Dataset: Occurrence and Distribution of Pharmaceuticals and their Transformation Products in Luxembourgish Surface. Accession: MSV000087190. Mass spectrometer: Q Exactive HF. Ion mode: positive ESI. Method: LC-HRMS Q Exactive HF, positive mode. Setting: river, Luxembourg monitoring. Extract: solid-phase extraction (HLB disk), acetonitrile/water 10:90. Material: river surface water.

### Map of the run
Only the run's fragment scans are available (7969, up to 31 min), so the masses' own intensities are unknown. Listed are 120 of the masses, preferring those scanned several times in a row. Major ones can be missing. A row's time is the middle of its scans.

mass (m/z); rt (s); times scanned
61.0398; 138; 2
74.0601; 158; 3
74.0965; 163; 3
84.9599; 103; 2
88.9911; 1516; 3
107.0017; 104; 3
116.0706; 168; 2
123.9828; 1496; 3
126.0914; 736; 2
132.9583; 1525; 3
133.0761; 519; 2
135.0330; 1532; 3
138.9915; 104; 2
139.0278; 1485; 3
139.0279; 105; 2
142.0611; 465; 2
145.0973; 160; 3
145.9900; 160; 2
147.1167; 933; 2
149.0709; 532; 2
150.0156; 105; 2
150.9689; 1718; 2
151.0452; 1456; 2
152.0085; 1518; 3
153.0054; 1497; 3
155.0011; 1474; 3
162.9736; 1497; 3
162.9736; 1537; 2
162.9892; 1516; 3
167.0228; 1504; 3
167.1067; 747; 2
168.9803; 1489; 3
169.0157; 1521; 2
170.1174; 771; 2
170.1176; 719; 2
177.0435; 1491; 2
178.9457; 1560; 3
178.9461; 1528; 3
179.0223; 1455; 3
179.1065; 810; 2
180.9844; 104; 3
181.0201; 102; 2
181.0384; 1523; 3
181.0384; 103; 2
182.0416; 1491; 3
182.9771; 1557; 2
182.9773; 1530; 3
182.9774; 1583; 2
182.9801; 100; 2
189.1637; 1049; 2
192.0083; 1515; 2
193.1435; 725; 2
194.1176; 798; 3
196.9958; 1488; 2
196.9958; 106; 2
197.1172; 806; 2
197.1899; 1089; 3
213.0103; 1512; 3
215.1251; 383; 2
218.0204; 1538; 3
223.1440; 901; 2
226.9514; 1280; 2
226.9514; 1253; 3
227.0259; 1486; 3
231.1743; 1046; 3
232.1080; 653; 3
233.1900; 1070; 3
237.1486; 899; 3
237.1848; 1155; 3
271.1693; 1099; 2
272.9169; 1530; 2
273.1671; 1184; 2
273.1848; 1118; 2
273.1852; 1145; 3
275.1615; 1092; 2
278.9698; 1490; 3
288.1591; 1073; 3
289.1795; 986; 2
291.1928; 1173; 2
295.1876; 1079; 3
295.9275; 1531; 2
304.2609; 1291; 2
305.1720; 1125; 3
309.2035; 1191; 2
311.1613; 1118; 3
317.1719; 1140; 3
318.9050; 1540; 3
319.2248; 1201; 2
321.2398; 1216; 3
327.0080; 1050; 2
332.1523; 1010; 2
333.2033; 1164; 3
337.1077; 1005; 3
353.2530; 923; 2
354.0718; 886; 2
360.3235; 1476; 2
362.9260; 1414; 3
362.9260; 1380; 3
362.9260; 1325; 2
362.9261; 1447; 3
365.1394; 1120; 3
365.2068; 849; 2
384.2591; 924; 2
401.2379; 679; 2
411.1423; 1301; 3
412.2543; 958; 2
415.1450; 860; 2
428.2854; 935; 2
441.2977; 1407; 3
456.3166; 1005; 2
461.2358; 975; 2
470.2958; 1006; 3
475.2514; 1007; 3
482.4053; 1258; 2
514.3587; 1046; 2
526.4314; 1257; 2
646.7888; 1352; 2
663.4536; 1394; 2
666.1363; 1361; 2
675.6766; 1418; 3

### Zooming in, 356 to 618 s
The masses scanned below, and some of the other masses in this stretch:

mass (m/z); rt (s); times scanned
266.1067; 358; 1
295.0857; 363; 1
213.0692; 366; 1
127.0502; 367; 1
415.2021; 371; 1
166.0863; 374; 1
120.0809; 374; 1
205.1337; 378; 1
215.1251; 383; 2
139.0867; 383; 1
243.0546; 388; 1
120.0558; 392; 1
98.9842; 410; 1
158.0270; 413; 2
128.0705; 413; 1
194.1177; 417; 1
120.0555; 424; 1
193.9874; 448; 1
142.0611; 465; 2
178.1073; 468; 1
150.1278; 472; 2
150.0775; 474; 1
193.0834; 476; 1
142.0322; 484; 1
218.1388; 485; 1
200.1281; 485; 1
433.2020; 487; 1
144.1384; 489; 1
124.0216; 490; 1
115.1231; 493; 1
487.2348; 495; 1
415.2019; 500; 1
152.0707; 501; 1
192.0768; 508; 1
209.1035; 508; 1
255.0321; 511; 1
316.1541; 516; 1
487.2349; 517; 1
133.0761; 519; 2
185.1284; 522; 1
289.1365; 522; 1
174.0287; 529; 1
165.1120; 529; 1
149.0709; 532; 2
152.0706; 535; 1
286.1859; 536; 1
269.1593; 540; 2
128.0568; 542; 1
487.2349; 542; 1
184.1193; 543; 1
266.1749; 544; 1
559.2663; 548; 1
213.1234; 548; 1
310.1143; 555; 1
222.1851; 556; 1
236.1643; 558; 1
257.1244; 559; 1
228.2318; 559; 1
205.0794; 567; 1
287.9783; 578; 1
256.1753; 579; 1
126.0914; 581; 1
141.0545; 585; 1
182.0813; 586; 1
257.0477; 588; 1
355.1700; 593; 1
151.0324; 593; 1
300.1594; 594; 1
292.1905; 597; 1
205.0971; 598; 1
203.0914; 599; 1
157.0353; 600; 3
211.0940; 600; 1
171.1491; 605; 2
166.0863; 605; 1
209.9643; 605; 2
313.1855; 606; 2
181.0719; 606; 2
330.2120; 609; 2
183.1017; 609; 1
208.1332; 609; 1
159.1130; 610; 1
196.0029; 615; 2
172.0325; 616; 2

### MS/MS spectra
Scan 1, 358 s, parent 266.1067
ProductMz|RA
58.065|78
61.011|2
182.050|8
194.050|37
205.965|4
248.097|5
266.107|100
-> Likely formula C11H15N5OS ([M+H]+, ion C11H16N5OS+). (p = 0.75).
Peaks:
58.065 = C3H8N+
182.050 = C6H8N5S+ (loss of C5H8O)
194.050 = C7H8N5S+ (loss of C4H8O)
248.097 = C11H14N5S+ (loss of H2O)
266.107 = C11H16N5OS+ (precursor)
Ranked candidates for C11H15N5OS [M+H]+:
CSc1nc(NCC=C(C)CO)c2[nH]cnc2n1, p=49%
not listed, p=51%

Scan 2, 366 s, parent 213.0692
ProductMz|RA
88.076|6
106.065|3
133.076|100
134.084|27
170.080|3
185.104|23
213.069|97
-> Likely formula C9H12N2O2S ([M+H]+, ion C9H13N2O2S+). (p = 0.93).
Peaks:
88.076 = C4H10NO+
133.076 = C8H9N2+ (loss of CH4O2S)
134.084 = C8H10N2+•
213.069 = C9H13N2O2S+ (precursor)

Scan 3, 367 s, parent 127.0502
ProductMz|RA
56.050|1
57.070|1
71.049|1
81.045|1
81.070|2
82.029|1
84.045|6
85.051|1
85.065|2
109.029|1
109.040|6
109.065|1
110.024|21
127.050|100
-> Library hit: Thymine; C5H6N2O2; [M+H]+; Cc1cnc(O)nc1O. Isomers are not excluded. Belongs to Organoheterocyclic compounds / Diazines.
Peaks:
56.050 = C3H6N+ (loss of C2HNO2)
81.045 = C4H5N2+ (loss of CH2O2)
82.029 = C4H4NO+ (loss of CH3NO)
84.045 = C4H6NO+ (loss of HNCO)
109.040 = C5H5N2O+ (loss of H2O)
110.024 = C5H4NO2+ (loss of NH3)
127.050 = C5H7N2O2+ (precursor)

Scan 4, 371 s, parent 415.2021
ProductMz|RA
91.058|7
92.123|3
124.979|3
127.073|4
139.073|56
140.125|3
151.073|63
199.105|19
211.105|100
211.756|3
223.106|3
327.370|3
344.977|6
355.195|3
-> Tentative formulas, best first: C21H32N2NaO3S+, score 0.09. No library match.

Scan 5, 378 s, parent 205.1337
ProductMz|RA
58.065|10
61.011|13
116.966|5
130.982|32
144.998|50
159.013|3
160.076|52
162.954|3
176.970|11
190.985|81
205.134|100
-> The ion is C12H17N2O+. A better scan would help confirm this.

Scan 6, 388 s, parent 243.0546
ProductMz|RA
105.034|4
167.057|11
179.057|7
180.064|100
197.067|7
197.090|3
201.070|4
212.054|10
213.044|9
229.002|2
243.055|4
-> Tentative composition C8H11N4O3S+. (p = 0.61).
Peaks:
167.057 = C6H7N4O2+ (loss of C2H4OS)
179.057 = C7H7N4O2+ (loss of CH4OS)
180.064 = C7H8N4O2+•
197.067 = C7H9N4O3+ (loss of CH2S)
213.044 = C7H9N4O2S+ (loss of CH2O)
243.055 = C8H11N4O3S+ (precursor)

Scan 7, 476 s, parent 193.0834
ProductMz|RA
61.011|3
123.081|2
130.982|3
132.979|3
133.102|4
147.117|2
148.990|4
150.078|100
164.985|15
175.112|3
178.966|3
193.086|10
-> Tentative composition C9H14NaO3+. The call may need more than this one scan. Some main peaks are unassigned, so the spectrum may be mixed.

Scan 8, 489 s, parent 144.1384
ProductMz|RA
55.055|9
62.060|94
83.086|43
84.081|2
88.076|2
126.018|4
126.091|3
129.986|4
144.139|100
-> Likely formula C8H17NO ([M+H]+, ion C8H18NO+). (p = 0.79).
Peaks:
55.055 = C4H7+ (loss of C4H11NO)
62.060 = C2H8NO+ (loss of C6H10)
83.086 = C6H11+ (loss of C2H7NO)
144.139 = C8H18NO+ (precursor)
Ranked candidates for C8H17NO [M+H]+:
2-(cyclohexylamino)ethanol, OCCNC1CCCCC1, p=49%
not listed, p=51%

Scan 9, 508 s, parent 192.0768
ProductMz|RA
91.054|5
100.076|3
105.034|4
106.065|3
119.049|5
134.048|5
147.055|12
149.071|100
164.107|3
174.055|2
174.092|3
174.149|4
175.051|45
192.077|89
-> The ion is C9H10N3O2+. (p = 1.00).
Peaks:
91.054 = C7H7+
119.049 = C8H7O+ (loss of CH3N3O)
147.055 = C8H7N2O+ (loss of CH3NO)
149.071 = C8H9N2O+ (loss of HNCO)
175.051 = C9H7N2O2+ (loss of NH3)
192.077 = C9H10N3O2+ (precursor)

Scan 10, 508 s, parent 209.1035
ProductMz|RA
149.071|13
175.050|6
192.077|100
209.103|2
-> The ion is C9H13N4O2+. (p = 0.97).
Peaks:
149.071 = C8H9N2O+ (loss of CH4N2O)
192.077 = C9H10N3O2+ (loss of NH3)
209.103 = C9H13N4O2+ (precursor)

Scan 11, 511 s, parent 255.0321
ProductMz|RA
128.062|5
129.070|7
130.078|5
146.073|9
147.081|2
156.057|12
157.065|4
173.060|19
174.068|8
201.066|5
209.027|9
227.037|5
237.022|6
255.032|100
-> The ion is C11H11O5S+. (p = 0.96). Likely class: Benzene and substituted derivatives.
Peaks:
128.062 = C10H8+•
129.070 = C10H9+
130.078 = C10H10+•
146.073 = C10H10O+•
147.081 = C10H11O+
156.057 = C11H8O+•
157.065 = C11H9O+ (loss of H2O4S)
173.060 = C11H9O2+ (loss of H2O3S)
174.068 = C11H10O2+•
209.027 = C10H9O3S+ (loss of CH2O2)
227.037 = C10H11O4S+ (loss of CO)
237.022 = C11H9O4S+ (loss of H2O)
255.032 = C11H11O5S+ (precursor)

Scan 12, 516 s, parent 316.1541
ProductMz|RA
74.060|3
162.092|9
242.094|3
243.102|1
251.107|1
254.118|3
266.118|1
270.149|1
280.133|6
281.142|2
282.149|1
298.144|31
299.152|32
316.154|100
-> Likely formula C18H21NO4 ([M+H]+, ion C18H22NO4+). (p = 0.95).
Peaks:
74.060 = C3H8NO+
162.092 = C10H12NO+
254.118 = C16H16NO2+ (loss of C2H6O2)
270.149 = C17H20NO2+ (loss of CH2O2)
280.133 = C18H18NO2+ (loss of 2 H2O)
298.144 = C18H20NO3+ (loss of H2O)
299.152 = C18H21NO3+•
316.154 = C18H22NO4+ (precursor)
Ranked candidates for C18H21NO4 [M+H]+:
Codeine-N-oxide, COc1ccc2c3c1OC1C(O)C=CC4C(C2)[N+](C)([O-])CCC341, p=27%
Cc1ccc2c3c1OC1C(=O)CCC4(O)C(C2)[N+](C)([O-])CCC314, p=17%
not listed, p=56%

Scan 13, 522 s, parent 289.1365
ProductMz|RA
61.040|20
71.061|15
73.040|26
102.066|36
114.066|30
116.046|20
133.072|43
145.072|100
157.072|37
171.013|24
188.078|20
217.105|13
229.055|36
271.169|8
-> The ion is C8H17N8O4+. (p = 0.98).
Peaks:
71.061 = C3H7N2+
73.040 = C2H5N2O+
102.066 = C3H8N3O+
114.066 = C4H8N3O+
116.046 = C3H6N3O2+
145.072 = C4H9N4O2+
157.072 = C5H9N4O2+
188.078 = C5H10N5O3+
217.105 = C6H13N6O3+ (loss of C2H4N2O)

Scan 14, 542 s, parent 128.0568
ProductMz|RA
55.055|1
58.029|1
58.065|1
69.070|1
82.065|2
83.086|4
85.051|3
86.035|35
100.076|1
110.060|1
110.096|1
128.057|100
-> Likely formula C3H5N5O ([M+H]+, ion C3H6N5O+). (p = 0.96). Likely class: Triazines.
Ranked candidates for C3H5N5O [M+H]+:
Ammeline, Nc1nc(N)nc(O)n1, p=42%
not listed, p=58%

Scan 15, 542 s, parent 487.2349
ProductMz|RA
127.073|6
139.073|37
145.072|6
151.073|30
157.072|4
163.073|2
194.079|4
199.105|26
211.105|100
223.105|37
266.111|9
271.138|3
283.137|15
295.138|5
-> No confident formula. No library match.

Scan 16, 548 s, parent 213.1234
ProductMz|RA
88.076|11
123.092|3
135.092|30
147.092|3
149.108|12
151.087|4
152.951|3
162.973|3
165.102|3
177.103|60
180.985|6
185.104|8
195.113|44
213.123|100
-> Likely formula C10H16N2O3 ([M+H]+, ion C10H17N2O3+). (p = 0.97). Likely class: Diazines.
Peaks:
88.076 = C4H10NO+
123.092 = C7H11N2+ (loss of C3H6O3)
135.092 = C8H11N2+ (loss of C2H6O3)
147.092 = C9H11N2+
149.108 = C9H13N2+ (loss of CH2O2 + H2O)
151.087 = C8H11N2O+ (loss of C2H6O2)
165.102 = C9H13N2O+ (loss of CH4O2)
177.103 = C10H13N2O+ (loss of 2 H2O)
195.113 = C10H15N2O2+ (loss of H2O)
213.123 = C10H17N2O3+ (precursor)
Ranked candidates for C10H16N2O3 [M+H]+:
Cc1cnc(C)c(CC(O)C(O)CO)n1 (in silico), p=8%
4-(5,6-dimethylpyrazin-2-yl)butane-1,2,3-triol, Cc1ncc(CC(O)C(O)CO)nc1C, p=7%
Cc1cnc(CC(O)C(O)CO)c(C)n1 (in silico), p=4%
not listed, p=81%

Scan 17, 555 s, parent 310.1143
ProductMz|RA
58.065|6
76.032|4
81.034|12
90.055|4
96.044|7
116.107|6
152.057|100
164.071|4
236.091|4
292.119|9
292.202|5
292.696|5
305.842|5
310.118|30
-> Likely formula C12H15N5O5 ([M+H]+, ion C12H16N5O5+). (p = 0.93).
Peaks:
58.065 = C3H8N+
81.034 = C5H5O+
96.044 = C5H6NO+
152.057 = C5H6N5O+
164.071 = C9H10NO2+
310.118 = C12H16N5O5+ (precursor)

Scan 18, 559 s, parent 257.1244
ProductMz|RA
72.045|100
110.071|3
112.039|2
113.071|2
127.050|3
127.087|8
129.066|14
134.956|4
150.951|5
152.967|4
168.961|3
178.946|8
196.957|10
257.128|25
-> The ion is C10H17N4O4+. (p = 0.99).
Peaks:
72.045 = C3H6NO+
127.087 = C6H11N2O+
129.066 = C5H9N2O2+
257.128 = C10H17N4O4+ (precursor)

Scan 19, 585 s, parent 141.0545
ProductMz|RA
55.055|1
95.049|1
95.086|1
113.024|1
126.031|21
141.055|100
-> Likely formula C7H8O3 ([M+H]+, ion C7H9O3+). (p = 1.00). Likely class: Pyrans.
Peaks:
95.049 = C6H7O+ (loss of CH2O2)
126.031 = C6H6O3+•
141.055 = C7H9O3+ (precursor)
Ranked candidates for C7H8O3 [M+H]+:
Ethyl maltol, CCc1occc(=O)c1O, p=38%
3-ethyl-5-hydroxypyran-4-one, CCc1cocc(O)c1=O, p=9%
2,6-dihydroxy-4-methylcyclohexa-2,5-dien-1-one, CC1C=C(O)C(=O)C(O)=C1, p=5%
3-Methoxycatechol, COc1cccc(O)c1O, p=4%
not listed, p=44%

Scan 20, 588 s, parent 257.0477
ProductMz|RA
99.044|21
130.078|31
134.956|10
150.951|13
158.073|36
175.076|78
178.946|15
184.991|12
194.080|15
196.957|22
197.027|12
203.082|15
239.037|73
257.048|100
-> Likely formula C11H12O5S ([M+H]+, ion C11H13O5S+). (p = 0.85).
Peaks:
99.044 = C5H7O2+
130.078 = C10H10+•
158.073 = C11H10O+•
175.076 = C11H11O2+ (loss of H2O3S)
184.991 = C7H5O4S+ (loss of C4H8O)
197.027 = C9H9O3S+ (loss of C2H4O2)
239.037 = C11H11O4S+ (loss of H2O)
257.048 = C11H13O5S+ (precursor)
Ranked candidates for C11H12O5S [M+H]+:
CC(=O)CCC(=O)c1ccc(S(=O)(=O)O)cc1 (in silico), p=10%
not listed, p=90%

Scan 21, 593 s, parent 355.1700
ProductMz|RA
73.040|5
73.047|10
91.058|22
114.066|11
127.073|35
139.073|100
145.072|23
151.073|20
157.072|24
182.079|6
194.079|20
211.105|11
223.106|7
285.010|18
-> Small ions: 114.066 C4H8N3O+, 73.040 C2H5N2O+. No confident formula. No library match.

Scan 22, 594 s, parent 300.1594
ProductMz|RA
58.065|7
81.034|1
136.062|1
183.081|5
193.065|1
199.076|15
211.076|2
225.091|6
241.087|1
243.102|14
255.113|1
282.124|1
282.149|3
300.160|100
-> Likely formula C18H21NO3 ([M+H]+, ion C18H22NO3+). (p = 1.00).
Peaks:
58.065 = C3H8N+
81.034 = C5H5O+
183.081 = C13H11O+
199.076 = C13H11O2+
211.076 = C14H11O2+ (loss of C4H11NO)
225.091 = C15H13O2+ (loss of C3H9NO)
241.087 = C15H13O3+ (loss of C3H9N)
243.102 = C15H15O3+ (loss of C3H7N)
282.149 = C18H20NO2+ (loss of H2O)
300.160 = C18H22NO3+ (precursor)
Ranked candidates for C18H21NO3 [M+H]+:
Codeine, COc1ccc2c3c1OC1C(O)C=CC4C(C2)N(C)CCC341, p=27%
COC1=CCC2C3Cc4ccc(O)c5c4C2(CCN3C)C1O5, p=13%
COc1ccc2c3c1OC1C(O)C=CC4C(C)N(C)C2CC341, p=12%
COc1cc2c(c3c1O3)CC1C3C=CC(O)CC23CCN1C, p=9%
Pseudocodeine, COc1ccc2c3c1OC1C=CC(O)C4C(C2)N(C)CCC314, p=8%
not listed, p=31%

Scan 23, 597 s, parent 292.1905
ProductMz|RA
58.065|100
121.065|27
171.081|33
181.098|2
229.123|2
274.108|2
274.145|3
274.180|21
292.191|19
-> Tentative composition C17H26NO3+. (p = 0.54). Likely class: Phenol ethers.
Peaks:
58.065 = C3H8N+
121.065 = C8H9O+
274.180 = C17H24NO2+ (loss of H2O)
292.191 = C17H26NO3+ (precursor)
Ranked candidates for C17H25NO3 [M+H]+:
COc1ccc(C(CN(C)C)C2(O)CCC(=O)CC2)cc1, p=10%
COc1ccc(C(CN(C)C)C2(O)C=CCC(O)C2)cc1, p=5%
COc1ccc(C(CN(C)C)C2(O)CCCCC2=O)cc1, p=4%
not listed, p=81%

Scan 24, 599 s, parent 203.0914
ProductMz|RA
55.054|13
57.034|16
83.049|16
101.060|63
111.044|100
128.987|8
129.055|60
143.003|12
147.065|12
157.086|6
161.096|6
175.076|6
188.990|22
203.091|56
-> Mass differences fit C6H10O4 to 57.034. Tentative formulas, best first: C9H15O5+, score 0.88. Top candidate: [M+H]+ of C9H14O5. Under C9H15O5+: assigned ions: 157.086 C8H13O3+, 147.065 C6H11O4+, 129.055 C6H9O3+, 111.044 C6H7O2+, 101.060 C5H9O2+, 83.049 C5H7O+, 57.034 C3H5O+, 55.054 C4H7+. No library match.

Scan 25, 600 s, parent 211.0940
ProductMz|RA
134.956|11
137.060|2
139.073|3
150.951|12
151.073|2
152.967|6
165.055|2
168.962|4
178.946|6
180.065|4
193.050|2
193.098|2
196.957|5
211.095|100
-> Tentative composition C9H16NaO4+.

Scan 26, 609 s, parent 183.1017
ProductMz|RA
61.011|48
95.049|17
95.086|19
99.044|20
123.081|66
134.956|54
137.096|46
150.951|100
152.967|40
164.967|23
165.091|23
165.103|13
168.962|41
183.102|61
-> Tentative composition C10H15O3+.

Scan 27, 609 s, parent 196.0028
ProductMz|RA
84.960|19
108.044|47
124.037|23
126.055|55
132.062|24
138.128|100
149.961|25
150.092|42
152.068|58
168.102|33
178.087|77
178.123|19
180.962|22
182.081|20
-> Reads as iron adduct ion (FeC4H12O5+). A better scan would help confirm this. (p = 0.95)

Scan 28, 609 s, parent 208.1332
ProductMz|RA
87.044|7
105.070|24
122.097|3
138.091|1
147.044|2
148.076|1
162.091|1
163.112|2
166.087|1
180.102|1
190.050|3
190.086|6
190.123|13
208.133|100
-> The ion is C12H18NO2+. (p = 0.99). Likely class: Carboxylic acids and derivatives.
Peaks:
87.044 = C4H7O2+
105.070 = C8H9+
122.097 = C8H12N+ (loss of C4H6O2)
138.091 = C8H12NO+ (loss of C4H6O)
148.076 = C9H10NO+ (loss of C3H8O)
162.091 = C10H12NO+ (loss of C2H6O)
163.112 = C11H15O+ (loss of CH3NO)
166.087 = C9H12NO2+ (loss of C3H6)
180.102 = C10H14NO2+ (loss of C2H4)
190.123 = C12H16NO+ (loss of H2O)
208.133 = C12H18NO2+ (precursor)

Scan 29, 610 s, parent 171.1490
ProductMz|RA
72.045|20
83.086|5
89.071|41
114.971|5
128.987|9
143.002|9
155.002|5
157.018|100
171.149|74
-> Tentative composition C9H19N2O+.

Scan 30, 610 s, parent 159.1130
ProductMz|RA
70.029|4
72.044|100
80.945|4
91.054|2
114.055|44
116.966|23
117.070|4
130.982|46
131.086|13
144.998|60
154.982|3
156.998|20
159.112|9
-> Tentatively N,N-dimethylmorpholine-4-carboxamide, CN(C)C(=O)N1CCOCC1 (C7H14N2O2, [M+H]+).

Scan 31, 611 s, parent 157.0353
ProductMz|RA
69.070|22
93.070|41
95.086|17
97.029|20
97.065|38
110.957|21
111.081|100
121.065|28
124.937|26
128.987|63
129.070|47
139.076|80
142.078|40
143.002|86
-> Tentative composition C4H13O2S2+. This ion alone may not settle the call.

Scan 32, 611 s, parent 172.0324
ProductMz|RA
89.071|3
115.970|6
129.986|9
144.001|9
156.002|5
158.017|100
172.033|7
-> Likely metal adduct ion. (p = 0.56)

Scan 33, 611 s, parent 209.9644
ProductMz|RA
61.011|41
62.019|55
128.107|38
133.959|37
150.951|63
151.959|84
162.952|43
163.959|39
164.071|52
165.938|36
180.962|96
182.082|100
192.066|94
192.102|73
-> Likely inorganic or metal-containing ion. (p = 0.80)

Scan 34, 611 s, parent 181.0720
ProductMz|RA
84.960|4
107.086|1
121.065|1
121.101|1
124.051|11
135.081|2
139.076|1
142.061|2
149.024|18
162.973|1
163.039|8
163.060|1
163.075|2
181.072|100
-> Likely formula C7H8N4O2 ([M+H]+, ion C7H9N4O2+).

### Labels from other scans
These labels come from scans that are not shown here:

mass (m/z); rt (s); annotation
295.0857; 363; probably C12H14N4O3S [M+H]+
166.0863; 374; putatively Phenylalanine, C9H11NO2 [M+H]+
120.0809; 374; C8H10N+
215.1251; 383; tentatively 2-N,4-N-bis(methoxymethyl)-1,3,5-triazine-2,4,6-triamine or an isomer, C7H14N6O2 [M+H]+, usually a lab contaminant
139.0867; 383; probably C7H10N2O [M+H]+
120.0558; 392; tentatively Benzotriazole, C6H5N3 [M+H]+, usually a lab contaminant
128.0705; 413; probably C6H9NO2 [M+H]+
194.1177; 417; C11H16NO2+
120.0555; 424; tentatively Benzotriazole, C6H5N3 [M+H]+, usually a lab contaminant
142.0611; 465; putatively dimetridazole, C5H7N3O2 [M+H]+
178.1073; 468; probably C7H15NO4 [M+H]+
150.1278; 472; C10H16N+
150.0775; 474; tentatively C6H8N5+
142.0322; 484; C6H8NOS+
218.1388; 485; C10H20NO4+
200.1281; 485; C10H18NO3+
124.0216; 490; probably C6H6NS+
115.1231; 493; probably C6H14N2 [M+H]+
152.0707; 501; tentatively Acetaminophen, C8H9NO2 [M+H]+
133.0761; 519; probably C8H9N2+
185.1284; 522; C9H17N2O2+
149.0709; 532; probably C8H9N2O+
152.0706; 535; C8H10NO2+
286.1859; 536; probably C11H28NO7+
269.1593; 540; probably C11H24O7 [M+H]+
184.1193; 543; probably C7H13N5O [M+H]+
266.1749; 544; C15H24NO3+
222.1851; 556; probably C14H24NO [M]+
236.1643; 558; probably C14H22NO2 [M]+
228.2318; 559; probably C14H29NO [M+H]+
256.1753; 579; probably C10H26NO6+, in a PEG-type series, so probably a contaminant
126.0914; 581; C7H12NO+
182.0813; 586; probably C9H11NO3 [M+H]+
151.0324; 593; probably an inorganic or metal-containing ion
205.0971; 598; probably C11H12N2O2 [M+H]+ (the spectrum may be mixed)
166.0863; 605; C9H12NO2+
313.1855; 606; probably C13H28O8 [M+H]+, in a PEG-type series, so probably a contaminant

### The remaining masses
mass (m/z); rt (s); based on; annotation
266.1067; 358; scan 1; probably C11H15N5OS [M+H]+
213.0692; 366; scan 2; probably C9H12N2O2S [M+H]+
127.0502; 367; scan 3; putatively Thymine, C5H6N2O2 [M+H]+
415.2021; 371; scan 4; unlabelled
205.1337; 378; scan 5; probably C12H17N2O+
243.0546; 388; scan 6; tentatively C8H11N4O3S+
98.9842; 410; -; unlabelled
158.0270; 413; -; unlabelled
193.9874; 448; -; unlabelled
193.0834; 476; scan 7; tentatively C9H14NaO3+ (the spectrum may be mixed)
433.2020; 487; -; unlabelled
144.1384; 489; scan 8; probably C8H17NO [M+H]+
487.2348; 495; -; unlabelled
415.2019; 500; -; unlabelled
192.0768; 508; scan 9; C9H10N3O2+
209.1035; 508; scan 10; C9H13N4O2+
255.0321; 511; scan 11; C11H11O5S+
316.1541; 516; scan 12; probably C18H21NO4 [M+H]+
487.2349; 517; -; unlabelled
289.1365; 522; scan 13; C8H17N8O4+
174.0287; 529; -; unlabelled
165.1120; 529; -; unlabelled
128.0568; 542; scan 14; probably C3H5N5O [M+H]+
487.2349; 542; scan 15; unlabelled
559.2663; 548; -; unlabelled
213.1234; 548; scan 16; probably C10H16N2O3 [M+H]+
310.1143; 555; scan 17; probably C12H15N5O5 [M+H]+
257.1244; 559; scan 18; C10H17N4O4+
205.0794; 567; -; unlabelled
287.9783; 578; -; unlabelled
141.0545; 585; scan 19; probably C7H8O3 [M+H]+
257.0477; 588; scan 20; probably C11H12O5S [M+H]+
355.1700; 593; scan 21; unlabelled
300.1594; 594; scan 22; probably C18H21NO3 [M+H]+
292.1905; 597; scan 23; tentatively C17H26NO3+
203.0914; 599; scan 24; unlabelled
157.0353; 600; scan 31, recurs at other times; tentatively C4H13O2S2+ (perhaps background, or a peak's tail)
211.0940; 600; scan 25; tentatively C9H16NaO4+
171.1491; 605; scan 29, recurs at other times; tentatively C9H19N2O+ (perhaps background, or a peak's tail)
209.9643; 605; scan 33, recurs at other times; probably an inorganic or metal-containing ion (perhaps background, or a peak's tail)
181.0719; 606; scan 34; probably C7H8N4O2 [M+H]+
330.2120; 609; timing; probably [M+NH4]+ of the molecule that gives 313.1855 (C13H28O8), in a PEG-type series, so probably a contaminant
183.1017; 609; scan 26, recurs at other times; tentatively C10H15O3+ (perhaps background, or a peak's tail)
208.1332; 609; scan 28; C12H18NO2+
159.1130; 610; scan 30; tentatively N,N-dimethylmorpholine-4-carboxamide, C7H14N2O2 [M+H]+
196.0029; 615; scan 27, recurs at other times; probably an iron adduct ion (perhaps background, or a peak's tail)
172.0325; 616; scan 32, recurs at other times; probably a metal adduct ion (perhaps background, or a peak's tail)

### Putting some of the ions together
- At 606 s, 2 masses probably come from one molecule, C13H28O8, in a PEG-type series, so probably a contaminant: 313.1855 [M+H]+ and 330.2120 [M+NH4]+.